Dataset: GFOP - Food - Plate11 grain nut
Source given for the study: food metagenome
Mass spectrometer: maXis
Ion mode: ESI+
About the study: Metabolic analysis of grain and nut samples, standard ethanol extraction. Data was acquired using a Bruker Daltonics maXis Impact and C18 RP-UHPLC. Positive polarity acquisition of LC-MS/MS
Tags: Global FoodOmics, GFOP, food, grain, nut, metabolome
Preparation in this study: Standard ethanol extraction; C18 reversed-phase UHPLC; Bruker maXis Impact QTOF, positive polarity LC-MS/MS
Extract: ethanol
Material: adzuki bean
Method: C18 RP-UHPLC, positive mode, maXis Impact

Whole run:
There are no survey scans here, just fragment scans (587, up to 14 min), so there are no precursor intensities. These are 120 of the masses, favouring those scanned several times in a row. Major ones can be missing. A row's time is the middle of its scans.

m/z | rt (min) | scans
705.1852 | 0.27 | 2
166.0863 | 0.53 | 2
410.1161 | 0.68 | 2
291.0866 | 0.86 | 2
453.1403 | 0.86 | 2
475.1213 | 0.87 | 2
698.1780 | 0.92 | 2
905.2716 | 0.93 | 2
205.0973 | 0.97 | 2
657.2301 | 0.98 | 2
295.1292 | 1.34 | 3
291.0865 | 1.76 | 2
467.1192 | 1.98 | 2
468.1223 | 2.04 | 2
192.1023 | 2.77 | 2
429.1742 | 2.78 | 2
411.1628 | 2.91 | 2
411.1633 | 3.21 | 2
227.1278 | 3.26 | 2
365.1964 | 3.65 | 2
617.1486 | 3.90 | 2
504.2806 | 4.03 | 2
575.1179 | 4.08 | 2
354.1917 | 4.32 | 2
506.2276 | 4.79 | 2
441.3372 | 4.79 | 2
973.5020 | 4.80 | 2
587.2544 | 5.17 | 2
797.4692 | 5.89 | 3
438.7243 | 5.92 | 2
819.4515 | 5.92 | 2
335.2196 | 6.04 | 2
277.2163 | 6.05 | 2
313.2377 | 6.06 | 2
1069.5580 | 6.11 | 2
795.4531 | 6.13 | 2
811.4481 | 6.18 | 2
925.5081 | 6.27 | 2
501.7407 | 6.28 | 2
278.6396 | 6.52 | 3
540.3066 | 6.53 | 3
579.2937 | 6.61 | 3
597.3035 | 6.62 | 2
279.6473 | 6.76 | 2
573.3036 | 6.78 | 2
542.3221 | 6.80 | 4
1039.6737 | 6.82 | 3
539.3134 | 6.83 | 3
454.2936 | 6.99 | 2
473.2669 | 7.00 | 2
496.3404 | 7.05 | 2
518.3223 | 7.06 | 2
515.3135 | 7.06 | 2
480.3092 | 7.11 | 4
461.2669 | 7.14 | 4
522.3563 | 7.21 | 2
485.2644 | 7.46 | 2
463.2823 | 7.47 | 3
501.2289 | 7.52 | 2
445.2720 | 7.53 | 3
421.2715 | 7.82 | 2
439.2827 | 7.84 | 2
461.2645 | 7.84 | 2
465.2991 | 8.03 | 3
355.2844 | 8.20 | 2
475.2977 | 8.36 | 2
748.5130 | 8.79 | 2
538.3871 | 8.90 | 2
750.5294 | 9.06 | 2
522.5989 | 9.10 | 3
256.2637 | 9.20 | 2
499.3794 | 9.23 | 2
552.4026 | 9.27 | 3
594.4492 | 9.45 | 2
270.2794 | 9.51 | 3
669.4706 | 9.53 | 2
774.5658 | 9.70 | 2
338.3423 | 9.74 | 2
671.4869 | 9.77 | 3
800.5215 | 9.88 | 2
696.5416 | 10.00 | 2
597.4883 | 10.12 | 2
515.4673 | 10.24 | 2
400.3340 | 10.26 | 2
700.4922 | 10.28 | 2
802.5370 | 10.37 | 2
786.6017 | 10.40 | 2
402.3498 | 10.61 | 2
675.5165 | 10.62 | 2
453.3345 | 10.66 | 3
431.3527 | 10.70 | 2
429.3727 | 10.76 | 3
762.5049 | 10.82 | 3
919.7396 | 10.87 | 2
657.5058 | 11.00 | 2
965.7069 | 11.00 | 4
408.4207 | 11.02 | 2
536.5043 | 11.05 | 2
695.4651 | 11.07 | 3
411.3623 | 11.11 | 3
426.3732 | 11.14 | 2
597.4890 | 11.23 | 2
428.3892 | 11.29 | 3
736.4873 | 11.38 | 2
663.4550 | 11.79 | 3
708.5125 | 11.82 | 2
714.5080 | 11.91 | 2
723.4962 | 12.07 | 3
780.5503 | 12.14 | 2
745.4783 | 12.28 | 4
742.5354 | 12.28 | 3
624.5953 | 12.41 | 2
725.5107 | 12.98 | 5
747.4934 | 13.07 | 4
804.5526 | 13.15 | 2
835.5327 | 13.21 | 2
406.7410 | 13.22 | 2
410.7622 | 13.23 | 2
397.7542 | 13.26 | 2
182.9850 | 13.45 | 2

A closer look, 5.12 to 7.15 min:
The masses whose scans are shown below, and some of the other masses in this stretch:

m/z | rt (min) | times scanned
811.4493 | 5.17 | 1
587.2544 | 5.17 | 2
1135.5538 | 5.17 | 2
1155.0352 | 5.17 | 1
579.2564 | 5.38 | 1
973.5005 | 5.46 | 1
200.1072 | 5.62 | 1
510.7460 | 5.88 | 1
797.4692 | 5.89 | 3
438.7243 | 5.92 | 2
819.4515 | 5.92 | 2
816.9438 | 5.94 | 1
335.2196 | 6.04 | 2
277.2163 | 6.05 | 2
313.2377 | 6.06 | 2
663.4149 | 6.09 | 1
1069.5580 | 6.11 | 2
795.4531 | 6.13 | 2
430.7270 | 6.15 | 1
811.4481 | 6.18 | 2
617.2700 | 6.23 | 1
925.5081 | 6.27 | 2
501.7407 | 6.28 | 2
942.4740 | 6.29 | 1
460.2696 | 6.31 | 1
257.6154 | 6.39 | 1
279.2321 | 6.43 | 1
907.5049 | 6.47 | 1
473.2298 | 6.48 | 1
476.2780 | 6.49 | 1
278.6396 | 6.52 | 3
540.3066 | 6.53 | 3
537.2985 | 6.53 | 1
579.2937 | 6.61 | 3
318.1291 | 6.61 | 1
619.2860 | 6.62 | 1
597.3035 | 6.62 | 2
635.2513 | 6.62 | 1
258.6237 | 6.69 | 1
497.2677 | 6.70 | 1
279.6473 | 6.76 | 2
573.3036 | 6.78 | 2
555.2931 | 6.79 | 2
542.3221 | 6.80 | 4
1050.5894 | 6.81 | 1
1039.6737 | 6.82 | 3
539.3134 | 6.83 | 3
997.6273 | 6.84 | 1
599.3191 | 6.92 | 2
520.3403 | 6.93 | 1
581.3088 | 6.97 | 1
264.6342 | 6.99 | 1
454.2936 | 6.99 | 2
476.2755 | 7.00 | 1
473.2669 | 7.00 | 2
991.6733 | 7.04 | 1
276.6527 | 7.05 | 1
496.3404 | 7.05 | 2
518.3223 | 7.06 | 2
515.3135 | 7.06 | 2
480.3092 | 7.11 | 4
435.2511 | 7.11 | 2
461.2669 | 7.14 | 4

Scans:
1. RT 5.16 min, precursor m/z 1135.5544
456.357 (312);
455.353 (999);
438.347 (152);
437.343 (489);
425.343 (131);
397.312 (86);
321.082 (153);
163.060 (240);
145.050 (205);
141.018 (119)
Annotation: Ion C54H87O25+, likely [M+H]+ of C54H86O25; structure open.

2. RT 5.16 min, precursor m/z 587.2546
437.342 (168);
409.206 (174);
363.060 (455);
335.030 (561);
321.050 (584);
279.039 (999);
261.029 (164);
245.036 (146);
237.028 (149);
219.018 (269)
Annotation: No confident formula. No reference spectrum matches.

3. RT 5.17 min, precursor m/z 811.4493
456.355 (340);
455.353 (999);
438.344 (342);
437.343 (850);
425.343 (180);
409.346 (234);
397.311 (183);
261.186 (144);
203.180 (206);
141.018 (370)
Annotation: Ion C42H67O15+, likely [M+H]+ of C42H66O15; structure open.
Peak assignments: 455.353 C30H47O3+; 437.343 C30H45O2+; 409.346 C29H45O+; 261.186 C17H25O2+; 203.180 C15H23+; 141.018 C6H5O4+
Possible structures for C42H66O15 [M+H]+ (probability): 0.08 Azukisaponin III, CC1(C(=O)O)CCC2(C)CCC3(C)C(=CCC4C5(C)CCC(OC6OC(C(=O)O)C(O)C(O)C6OC6OC(CO)C(O)C(O)C6O)C(C)(CO)C5CCC43C)C2C1; 0.05 Spinasaponin B, CC1(C)CCC2(C(=O)O)CCC3(C)C(=CCC4C5(C)CCC(OC6OC(C(=O)O)C(O)C(OC7OC(CO)C(O)C(O)C7O)C6O)C(C)(CO)C5CCC43C)C2C1; 0.03 CC1(C)CCC2(C(=O)O)CCC3(C)C(=CCC4C5(C)CCC(OC6OC(C(=O)O)C(O)C(O)C6OC6OC(CO)C(O)C(O)C6O)C(C)(CO)C5CCC43C)C2C1; 0.84 none of these

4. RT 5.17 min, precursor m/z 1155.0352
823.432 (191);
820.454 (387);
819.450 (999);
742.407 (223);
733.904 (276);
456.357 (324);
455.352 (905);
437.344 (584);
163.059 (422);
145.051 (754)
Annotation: Small ions: 145.051 C7H5N4+. No confident formula. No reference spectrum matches.

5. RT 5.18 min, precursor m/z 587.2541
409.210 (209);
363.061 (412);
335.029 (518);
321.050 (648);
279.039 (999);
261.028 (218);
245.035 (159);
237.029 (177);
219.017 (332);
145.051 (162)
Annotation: Small ions: 145.051 C7H5N4+. No confident formula. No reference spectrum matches.

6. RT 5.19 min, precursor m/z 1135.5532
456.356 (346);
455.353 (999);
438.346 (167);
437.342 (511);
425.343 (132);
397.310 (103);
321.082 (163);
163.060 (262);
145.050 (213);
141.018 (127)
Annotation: Ion C54H87O25+, likely [M+H]+ of C54H86O25; structure open.

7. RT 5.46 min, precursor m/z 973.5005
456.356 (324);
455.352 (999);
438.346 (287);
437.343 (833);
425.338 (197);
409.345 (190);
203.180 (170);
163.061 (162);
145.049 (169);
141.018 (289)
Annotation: [M+H]+ of C48H76O20; a weak lead is CC1(C)CCC2(C(=O)OC3OC(CO)C(O)C(O)C3O)CCC3(C)C(=CCC4C5(C)CCC(OC6OC(C(=O)O)C(O)C(O)C6OC6OC(CO)C(O)C(O)C6O)C(C)(CO)C5CCC43C)C2C1 or something close to it.

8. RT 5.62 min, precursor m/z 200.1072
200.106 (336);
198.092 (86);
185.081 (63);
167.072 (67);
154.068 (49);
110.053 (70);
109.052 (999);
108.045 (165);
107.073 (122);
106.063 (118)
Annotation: [M+H]+ of C13H13NO; a weak lead is 3-(4-methylanilino)phenol, Cc1ccc(Nc2cccc(O)c2)cc1 or something close to it. Likely class: Benzene and substituted derivatives.
Peak assignments: 200.106 C13H14NO+ (precursor); 109.052 C6H7NO+•; 108.045 C6H6NO+ (C7H8 lost); 107.073 C7H9N+•

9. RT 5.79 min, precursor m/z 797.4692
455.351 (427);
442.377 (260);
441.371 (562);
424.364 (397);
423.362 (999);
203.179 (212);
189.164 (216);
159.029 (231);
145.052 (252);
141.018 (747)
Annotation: [M+H]+ of C42H68O14; a weak lead is Soyasaponin III, CC1(C)CC(O)C2(C)CCC3(C)C(=CCC4C5(C)CCC(OC6OC(C(=O)O)C(O)C(O)C6OC6OC(CO)C(O)C(O)C6O)C(C)(CO)C5CCC43C)C2C1 or something close to it. Likely class: Prenol lipids.
Peak assignments: 455.351 C30H47O3+; 423.362 C30H47O+; 203.179 C15H23+; 189.164 C14H21+; 159.029 C6H7O5+; 141.018 C6H5O4+

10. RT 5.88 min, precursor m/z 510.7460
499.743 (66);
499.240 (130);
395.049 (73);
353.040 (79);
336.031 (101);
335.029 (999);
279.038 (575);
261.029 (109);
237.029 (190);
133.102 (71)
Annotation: No confident formula. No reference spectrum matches.

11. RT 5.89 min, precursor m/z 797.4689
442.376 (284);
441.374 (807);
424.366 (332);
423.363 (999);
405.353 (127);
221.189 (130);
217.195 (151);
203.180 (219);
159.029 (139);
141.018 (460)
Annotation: [M+H]+ of C42H68O14; a weak lead is Soyasaponin III, CC1(C)CC(O)C2(C)CCC3(C)C(=CCC4C5(C)CCC(OC6OC(C(=O)O)C(O)C(O)C6OC6OC(CO)C(O)C(O)C6O)C(C)(CO)C5CCC43C)C2C1 or something close to it. Likely class: Prenol lipids.
Peak assignments: 441.374 C30H49O2+; 423.363 C30H47O+; 405.353 C30H45+; 221.189 C15H25O+; 217.195 C16H25+; 203.180 C15H23+; 159.029 C6H7O5+; 141.018 C6H5O4+

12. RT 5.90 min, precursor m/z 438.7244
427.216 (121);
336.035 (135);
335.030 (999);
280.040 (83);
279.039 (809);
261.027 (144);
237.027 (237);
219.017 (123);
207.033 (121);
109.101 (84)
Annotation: No confident formula. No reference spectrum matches.

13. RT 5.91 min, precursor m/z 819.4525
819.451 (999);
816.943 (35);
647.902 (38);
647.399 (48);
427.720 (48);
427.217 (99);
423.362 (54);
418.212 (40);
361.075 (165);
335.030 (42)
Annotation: Elutes with scan 9, and the two masses fit one molecule, C42H68O14, as [M+H]+ there and [M+Na]+ here. [M+Na]+ of C42H68O14; a weak lead is Soyasaponin III, CC1(C)CC(O)C2(C)CCC3(C)C(=CCC4C5(C)CCC(OC6OC(C(=O)O)C(O)C(O)C6OC6OC(CO)C(O)C(O)C6O)C(C)(CO)C5CCC43C)C2C1 or something close to it.
Peak assignments: 819.451 C42H68NaO14+ (precursor); 427.217 C18H35O11+; 423.362 C30H47O+; 361.075 C12H18NaO11+
Possible structures for C42H68O14 [M+Na]+ (probability): 0.36 Soyasaponin III, CC1(C)CC(O)C2(C)CCC3(C)C(=CCC4C5(C)CCC(OC6OC(C(=O)O)C(O)C(O)C6OC6OC(CO)C(O)C(O)C6O)C(C)(CO)C5CCC43C)C2C1; 0.07 CC1(C)CCC2(CO)C(O)CC3(C)C(=CCC4C5(C)CCC(OC6OC(C(=O)O)C(O)C(OC7OC(CO)C(O)C(O)C7O)C6O)C(C)(C)C5CCC43C)C2C1; 0.07 CC1(C)CCC2(CO)C(O)CC3(C)C(=CCC4C5(C)CCC(OC6OC(C(=O)O)C(O)C(O)C6OC6OC(CO)C(O)C(O)C6O)C(C)(C)C5CCC43C)C2C1; 0.04 CC1(C)CCC2(C(=O)O)CCC3(C)C(CCC4C5(C)CCCC(C)(OC6OC(C(=O)O)C(O)C(O)C6OC6OC(CO)C(O)C(O)C6O)C5CCC43C)C2(C)C1; 0.46 none of these

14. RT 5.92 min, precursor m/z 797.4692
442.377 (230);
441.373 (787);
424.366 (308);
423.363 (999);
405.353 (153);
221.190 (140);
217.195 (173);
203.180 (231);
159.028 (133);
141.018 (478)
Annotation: [M+H]+ of C42H68O14; a weak lead is Soyasaponin III, CC1(C)CC(O)C2(C)CCC3(C)C(=CCC4C5(C)CCC(OC6OC(C(=O)O)C(O)C(O)C6OC6OC(CO)C(O)C(O)C6O)C(C)(CO)C5CCC43C)C2C1 or something close to it. Likely class: Prenol lipids.
Peak assignments: 441.373 C30H49O2+; 423.363 C30H47O+; 221.190 C15H25O+; 217.195 C16H25+; 203.180 C15H23+; 159.028 C6H7O5+; 141.018 C6H5O4+

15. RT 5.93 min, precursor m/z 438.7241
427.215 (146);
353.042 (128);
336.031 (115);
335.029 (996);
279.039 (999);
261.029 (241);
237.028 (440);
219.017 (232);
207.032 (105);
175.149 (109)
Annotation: No confident formula. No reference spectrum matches.

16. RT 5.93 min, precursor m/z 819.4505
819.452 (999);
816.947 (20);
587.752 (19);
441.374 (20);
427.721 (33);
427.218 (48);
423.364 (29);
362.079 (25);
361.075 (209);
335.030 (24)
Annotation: Comes out with scan 9, and together they fit one molecule, C42H68O14, as [M+H]+ there and [M+Na]+ here. The ion is then C42H68NaO14+.
Peak assignments: 819.452 C42H68NaO14+ (precursor); 441.374 C30H49O2+; 427.218 C18H35O11+; 361.075 C12H18NaO11+
Possible structures for C42H68O14 [M+Na]+ (probability): 0.32 Soyasaponin III, CC1(C)CC(O)C2(C)CCC3(C)C(=CCC4C5(C)CCC(OC6OC(C(=O)O)C(O)C(O)C6OC6OC(CO)C(O)C(O)C6O)C(C)(CO)C5CCC43C)C2C1; 0.06 CC1(C)CCC2(CO)C(O)CC3(C)C(=CCC4C5(C)CCC(OC6OC(C(=O)O)C(O)C(OC7OC(CO)C(O)C(O)C7O)C6O)C(C)(C)C5CCC43C)C2C1; 0.06 CC1(C)CCC2(CO)C(O)CC3(C)C(=CCC4C5(C)CCC(OC6OC(C(=O)O)C(O)C(O)C6OC6OC(CO)C(O)C(O)C6O)C(C)(C)C5CCC43C)C2C1; 0.03 CC1(C)CCC2(C(=O)O)CCC3(C)C(CCC4C5(C)CCCC(C)(OC6OC(C(=O)O)C(O)C(O)C6OC6OC(CO)C(O)C(O)C6O)C5CCC43C)C2(C)C1; 0.53 none of these

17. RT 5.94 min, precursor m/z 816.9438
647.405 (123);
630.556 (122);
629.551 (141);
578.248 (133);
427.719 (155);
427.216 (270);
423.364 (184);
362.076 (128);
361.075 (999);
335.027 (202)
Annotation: No confident formula. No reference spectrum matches.

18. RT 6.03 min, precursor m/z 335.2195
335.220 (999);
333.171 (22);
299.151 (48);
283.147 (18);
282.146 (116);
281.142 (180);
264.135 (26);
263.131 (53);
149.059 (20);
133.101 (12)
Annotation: Tentative composition C18H32NaO4+. This scan alone may not settle the call.

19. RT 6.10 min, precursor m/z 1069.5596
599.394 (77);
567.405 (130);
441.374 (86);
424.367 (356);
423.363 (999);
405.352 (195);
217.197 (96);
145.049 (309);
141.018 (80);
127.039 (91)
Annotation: [M+H]+ of C54H84O21; probably Soyasaponin bg, CC1=C(O)C(=O)CC(OC2CC(C)(C)CC3C4=CCC5C6(C)CCC(OC7OC(C(=O)O)C(O)C(O)C7OC7OC(CO)C(O)C(O)C7OC7OC(C)C(O)C(O)C7O)C(C)(CO)C6CCC5(C)C4(C)CCC23C)O1 or a near isomer.
Peak assignments: 599.394 C36H55O7+; 441.374 C30H49O2+; 423.363 C30H47O+; 405.352 C30H45+; 145.049 C6H9O4+; 141.018 C6H5O4+; 127.039 C6H7O3+

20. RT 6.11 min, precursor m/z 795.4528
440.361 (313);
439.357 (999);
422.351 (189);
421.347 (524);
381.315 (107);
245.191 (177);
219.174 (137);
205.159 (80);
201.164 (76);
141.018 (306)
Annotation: [M+H]+ of C42H66O14; probably CC1(C)CC(=O)C2(C)CCC3(C)C(=CCC4C5(C)CCC(OC6OC(C(=O)O)C(O)C(O)C6OC6OC(CO)C(O)C(O)C6O)C(C)(CO)C5CCC43C)C2C1 or a near isomer.
Peak assignments: 439.357 C30H47O2+; 421.347 C30H45O+; 381.315 C27H41O+; 245.191 C17H25O+; 219.174 C15H23O+; 205.159 C14H21O+; 201.164 C15H21+; 141.018 C6H5O4+

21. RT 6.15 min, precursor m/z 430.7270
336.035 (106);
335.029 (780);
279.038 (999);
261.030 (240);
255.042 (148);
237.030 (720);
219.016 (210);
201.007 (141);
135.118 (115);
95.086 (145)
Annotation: No confident formula. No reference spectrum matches.

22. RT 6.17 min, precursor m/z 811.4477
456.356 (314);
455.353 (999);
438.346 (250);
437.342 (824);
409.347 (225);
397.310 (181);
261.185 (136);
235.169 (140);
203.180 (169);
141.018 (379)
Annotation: Ion C42H67O15+, likely [M+H]+ of C42H66O15; structure open. Likely class: Prenol lipids.
Peak assignments: 455.353 C30H47O3+; 437.342 C30H45O2+; 409.347 C29H45O+; 397.310 C27H41O2+; 261.185 C17H25O2+; 235.169 C15H23O2+; 203.180 C15H23+; 141.018 C6H5O4+
Possible structures for C42H66O15 [M+H]+ (probability): 0.07 Azukisaponin III, CC1(C(=O)O)CCC2(C)CCC3(C)C(=CCC4C5(C)CCC(OC6OC(C(=O)O)C(O)C(O)C6OC6OC(CO)C(O)C(O)C6O)C(C)(CO)C5CCC43C)C2C1; 0.05 Spinasaponin B, CC1(C)CCC2(C(=O)O)CCC3(C)C(=CCC4C5(C)CCC(OC6OC(C(=O)O)C(O)C(OC7OC(CO)C(O)C(O)C7O)C6O)C(C)(CO)C5CCC43C)C2C1; 0.88 none of these

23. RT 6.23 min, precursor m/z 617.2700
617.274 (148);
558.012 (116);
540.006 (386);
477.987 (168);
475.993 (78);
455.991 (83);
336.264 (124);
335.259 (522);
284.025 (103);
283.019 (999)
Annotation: Ion C27H47NaO12P+, likely [M+Na]+ of C27H47O12P; structure open.

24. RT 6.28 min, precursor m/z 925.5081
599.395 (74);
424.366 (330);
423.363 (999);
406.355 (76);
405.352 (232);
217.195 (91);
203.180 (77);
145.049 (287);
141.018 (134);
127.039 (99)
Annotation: Small ions: 145.049 C6H9O4+, 141.018 C6H5O4+, 127.039 C6H7O3+. No confident formula. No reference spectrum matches.

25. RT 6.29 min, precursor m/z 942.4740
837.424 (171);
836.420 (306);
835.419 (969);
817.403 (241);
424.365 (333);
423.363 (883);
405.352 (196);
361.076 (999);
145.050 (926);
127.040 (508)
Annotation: Small ions: 145.050 C6H9O4+. No confident formula. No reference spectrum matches.

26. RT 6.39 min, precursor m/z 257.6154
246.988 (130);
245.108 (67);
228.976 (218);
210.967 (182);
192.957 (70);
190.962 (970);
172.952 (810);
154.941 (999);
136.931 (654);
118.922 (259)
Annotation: Likely inorganic or metal-containing ion.

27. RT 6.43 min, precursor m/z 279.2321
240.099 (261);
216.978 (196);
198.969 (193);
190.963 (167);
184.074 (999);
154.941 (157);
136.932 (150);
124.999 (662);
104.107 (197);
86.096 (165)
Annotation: Small ions: 86.096 C5H12N+. No confident formula. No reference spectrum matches.

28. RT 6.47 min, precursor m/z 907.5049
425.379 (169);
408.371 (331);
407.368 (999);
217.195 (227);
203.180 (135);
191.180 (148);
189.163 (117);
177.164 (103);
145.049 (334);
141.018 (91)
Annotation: Small ions: 145.049 C6H9O4+, 141.018 C6H5O4+. No confident formula. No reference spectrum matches.

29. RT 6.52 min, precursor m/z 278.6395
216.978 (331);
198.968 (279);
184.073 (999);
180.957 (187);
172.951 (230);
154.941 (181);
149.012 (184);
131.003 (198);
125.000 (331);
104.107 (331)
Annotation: No confident formula. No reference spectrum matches.

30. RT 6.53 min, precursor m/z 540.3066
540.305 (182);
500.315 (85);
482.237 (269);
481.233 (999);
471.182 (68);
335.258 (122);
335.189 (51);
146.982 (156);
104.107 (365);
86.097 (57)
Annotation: Ion C26H48NNaO7P+, likely [M+Na]+ of C26H48NO7P; structure open. Likely class: Glycerophospholipids.
Peak assignments: 481.233 C23H39NaO7P+ (C3H9N lost); 335.258 C21H35O3+; 146.982 C2H5NaO4P+; 104.107 C5H14NO+; 86.097 C5H12N+

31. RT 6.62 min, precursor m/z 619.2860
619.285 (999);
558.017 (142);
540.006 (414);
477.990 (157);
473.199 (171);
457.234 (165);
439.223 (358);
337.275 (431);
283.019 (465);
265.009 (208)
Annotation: Probably LPI 18:2, C27H49O12P, as [M+Na]+.

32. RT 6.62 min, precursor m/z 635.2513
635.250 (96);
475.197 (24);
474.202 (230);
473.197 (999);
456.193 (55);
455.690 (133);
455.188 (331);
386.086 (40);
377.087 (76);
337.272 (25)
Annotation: Losses from the precursor: C6H10O5 to 473.197, C6H12O6 to 455.188. No confident formula. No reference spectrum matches.

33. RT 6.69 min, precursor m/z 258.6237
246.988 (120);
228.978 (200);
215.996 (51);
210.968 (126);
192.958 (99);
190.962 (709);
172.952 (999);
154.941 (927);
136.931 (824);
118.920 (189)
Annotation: Likely inorganic or metal-containing ion.

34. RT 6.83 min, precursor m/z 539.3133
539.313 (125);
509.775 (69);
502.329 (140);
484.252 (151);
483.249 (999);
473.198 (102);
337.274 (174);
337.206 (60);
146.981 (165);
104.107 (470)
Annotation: Small ions: 104.107 C5H14NO+. No confident formula. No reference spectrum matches.

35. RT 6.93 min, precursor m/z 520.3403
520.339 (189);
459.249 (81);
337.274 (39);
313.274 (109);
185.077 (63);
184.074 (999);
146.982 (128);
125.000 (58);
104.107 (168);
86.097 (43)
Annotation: Tentatively the lipid LPC 18:2 (C26H50NO7P, [M+H]+).
Peak assignments: 520.339 C26H51NO7P+ (precursor); 313.274 C19H37O3+; 184.074 C5H15NO4P+; 125.000 C2H6O4P+; 104.107 C5H14NO+; 86.097 C5H12N+

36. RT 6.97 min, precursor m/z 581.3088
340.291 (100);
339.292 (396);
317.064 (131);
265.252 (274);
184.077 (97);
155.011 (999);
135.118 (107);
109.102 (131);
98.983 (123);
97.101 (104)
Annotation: Tentatively the lipid LPI 18:1 (C27H51O12P, [M+H-H2O]+).
Peak assignments: 265.252 C18H33O+; 155.011 C3H8O5P+; 109.102 C8H13+; 97.101 C7H13+

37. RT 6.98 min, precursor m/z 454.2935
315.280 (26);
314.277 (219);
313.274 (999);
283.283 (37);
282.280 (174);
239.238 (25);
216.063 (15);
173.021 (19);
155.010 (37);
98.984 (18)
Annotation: [M+H]+ of LPE 16:0, C21H44NO7P (rule-based lipid annotation).
Peak assignments: 313.274 C19H37O3+; 282.280 C18H36NO+

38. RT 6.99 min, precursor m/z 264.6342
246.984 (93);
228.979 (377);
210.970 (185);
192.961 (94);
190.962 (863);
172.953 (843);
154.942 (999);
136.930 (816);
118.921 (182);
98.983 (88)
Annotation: Likely inorganic or metal-containing ion.

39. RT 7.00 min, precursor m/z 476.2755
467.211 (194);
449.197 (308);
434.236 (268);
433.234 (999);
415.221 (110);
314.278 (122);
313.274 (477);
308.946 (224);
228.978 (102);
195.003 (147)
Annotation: Comes out with scan 37, and together they fit one molecule, C21H44NO7P, as [M+H]+ there and [M+Na]+ here. Tentatively the lipid LPE 16:0 (C21H44NO7P, [M+Na]+).

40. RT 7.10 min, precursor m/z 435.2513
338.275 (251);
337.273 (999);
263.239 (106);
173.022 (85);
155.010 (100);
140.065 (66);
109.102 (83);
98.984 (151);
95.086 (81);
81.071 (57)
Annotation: Tentatively the lipid LPA 18:2 (C21H39O7P, [M+H]+).
Peak assignments: 337.273 C21H37O3+ (H3PO4 lost); 155.010 C3H8O5P+; 109.102 C8H13+; 98.984 H4O4P+; 95.086 C7H11+; 81.071 C6H9+

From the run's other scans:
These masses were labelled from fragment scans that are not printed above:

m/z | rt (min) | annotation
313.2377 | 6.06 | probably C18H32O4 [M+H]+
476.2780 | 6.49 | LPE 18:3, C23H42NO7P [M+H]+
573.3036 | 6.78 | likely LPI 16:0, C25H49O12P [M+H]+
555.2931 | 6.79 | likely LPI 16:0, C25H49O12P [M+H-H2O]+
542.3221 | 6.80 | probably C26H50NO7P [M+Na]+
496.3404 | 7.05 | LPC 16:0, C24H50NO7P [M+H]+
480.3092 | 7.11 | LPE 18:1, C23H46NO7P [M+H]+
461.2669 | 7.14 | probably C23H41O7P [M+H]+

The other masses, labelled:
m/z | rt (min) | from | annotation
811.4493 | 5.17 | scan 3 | probably C42H66O15 [M+H]+
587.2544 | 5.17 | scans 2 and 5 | no label
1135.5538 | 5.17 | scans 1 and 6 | probably C54H86O25 [M+H]+
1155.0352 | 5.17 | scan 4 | no label
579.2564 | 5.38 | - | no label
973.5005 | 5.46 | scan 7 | tentatively CC1(C)CCC2(C(=O)OC3OC(CO)C(O)C(O)C3O)CCC3(C)C(=CCC4C5(C)CCC(OC6OC(C(=O)O)C(O)C(O)C6OC6OC(CO)C(O)C(O)C6O)C(C)(CO)C5CCC43C)C2C1 or an isomer, C48H76O20 [M+H]+
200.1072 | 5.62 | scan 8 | tentatively 3-(4-methylanilino)phenol or an isomer, C13H13NO [M+H]+
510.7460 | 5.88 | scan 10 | no label
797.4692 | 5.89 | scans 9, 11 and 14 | tentatively Soyasaponin III or an isomer, C42H68O14 [M+H]+
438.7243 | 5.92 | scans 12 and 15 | no label
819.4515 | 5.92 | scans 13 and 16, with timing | probably [M+Na]+ of the molecule that gives 797.4692 (tentatively Soyasaponin III or an isomer)
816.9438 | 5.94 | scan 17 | no label
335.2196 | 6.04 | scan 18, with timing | probably [M+Na]+ of the molecule that gives 313.2377 (C18H32O4)
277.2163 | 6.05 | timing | probably [M+H-2H2O]+ of the molecule that gives 313.2377 (C18H32O4)
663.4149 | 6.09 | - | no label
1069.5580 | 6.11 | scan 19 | likely Soyasaponin bg or an isomer, C54H84O21 [M+H]+
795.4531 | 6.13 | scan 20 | likely CC1(C)CC(=O)C2(C)CCC3(C)C(=CCC4C5(C)CCC(OC6OC(C(=O)O)C(O)C(O)C6OC6OC(CO)C(O)C(O)C6O)C(C)(CO)C5CCC43C)C2C1 or an isomer, C42H66O14 [M+H]+
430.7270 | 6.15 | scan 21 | no label
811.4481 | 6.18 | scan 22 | probably C42H66O15 [M+H]+
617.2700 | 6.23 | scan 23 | probably C27H47O12P [M+Na]+
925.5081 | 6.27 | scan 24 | no label
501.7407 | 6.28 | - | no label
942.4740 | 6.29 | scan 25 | no label
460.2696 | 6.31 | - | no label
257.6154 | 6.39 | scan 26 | probably an inorganic or metal-containing ion
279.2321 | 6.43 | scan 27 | no label
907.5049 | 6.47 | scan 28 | no label
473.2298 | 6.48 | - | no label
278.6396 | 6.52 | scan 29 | no label
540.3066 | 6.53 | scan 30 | probably C26H48NO7P [M+Na]+
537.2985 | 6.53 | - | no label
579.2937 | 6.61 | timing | probably [M+H-H2O]+ of the molecule that gives 619.2860 (likely LPI 18:2)
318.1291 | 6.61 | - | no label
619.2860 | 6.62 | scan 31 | likely LPI 18:2, C27H49O12P [M+Na]+
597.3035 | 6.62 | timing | probably [M+H]+ of the molecule that gives 619.2860 (likely LPI 18:2)
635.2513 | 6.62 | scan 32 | no label
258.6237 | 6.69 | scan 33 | probably an inorganic or metal-containing ion
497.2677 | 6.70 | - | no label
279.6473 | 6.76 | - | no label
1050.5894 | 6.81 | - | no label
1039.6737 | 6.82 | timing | probably [2M+H]+ of the molecule that gives 542.3221 (C26H50NO7P)
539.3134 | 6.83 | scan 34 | no label
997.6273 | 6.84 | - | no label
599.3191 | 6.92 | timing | probably [M+H]+ of the molecule that gives 581.3088 (tentatively LPI 18:1)
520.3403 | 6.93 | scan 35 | tentatively LPC 18:2, C26H50NO7P [M+H]+
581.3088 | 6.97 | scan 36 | tentatively LPI 18:1, C27H51O12P [M+H-H2O]+
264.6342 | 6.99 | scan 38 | probably an inorganic or metal-containing ion
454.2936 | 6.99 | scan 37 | LPE 16:0, C21H44NO7P [M+H]+
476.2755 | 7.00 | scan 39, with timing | probably [M+Na]+ of the molecule that gives 454.2936 (LPE 16:0)
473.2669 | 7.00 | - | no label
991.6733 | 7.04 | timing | probably [2M+H]+ of the molecule that gives 496.3404 (LPC 16:0)
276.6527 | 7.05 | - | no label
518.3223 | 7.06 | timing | probably [M+Na]+ of the molecule that gives 496.3404 (LPC 16:0)
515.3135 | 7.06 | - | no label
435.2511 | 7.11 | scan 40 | tentatively LPA 18:2, C21H39O7P [M+H]+

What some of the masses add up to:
- At 5.89 min, 2 masses probably come from one molecule, tentatively Soyasaponin III or an isomer (C42H68O14): 797.4692 [M+H]+ and 819.4515 [M+Na]+.
- At 6.06 min, 3 masses probably come from one molecule, C18H32O4: 313.2377 [M+H]+, 335.2196 [M+Na]+ and 277.2163 [M+H-2H2O]+.
- At 6.62 min, 3 masses probably come from one molecule, likely LPI 18:2 (C27H49O12P): 619.2860 [M+Na]+, 597.3035 [M+H]+ and 579.2937 [M+H-H2O]+.
- At 6.80 min, 2 masses probably come from one molecule, C26H50NO7P: 542.3221 [M+Na]+ and 1039.6737 [2M+H]+.
- At 6.97 min, 2 masses probably come from one molecule, tentatively LPI 18:1 (C27H51O12P): 581.3088 [M+H-H2O]+ and 599.3191 [M+H]+.
- At 6.99 min, 2 masses probably come from one molecule, LPE 16:0 (C21H44NO7P): 454.2936 [M+H]+ and 476.2755 [M+Na]+.
- At 7.05 min, 3 masses probably come from one molecule, LPC 16:0 (C24H50NO7P): 496.3404 [M+H]+, 518.3223 [M+Na]+ and 991.6733 [2M+H]+.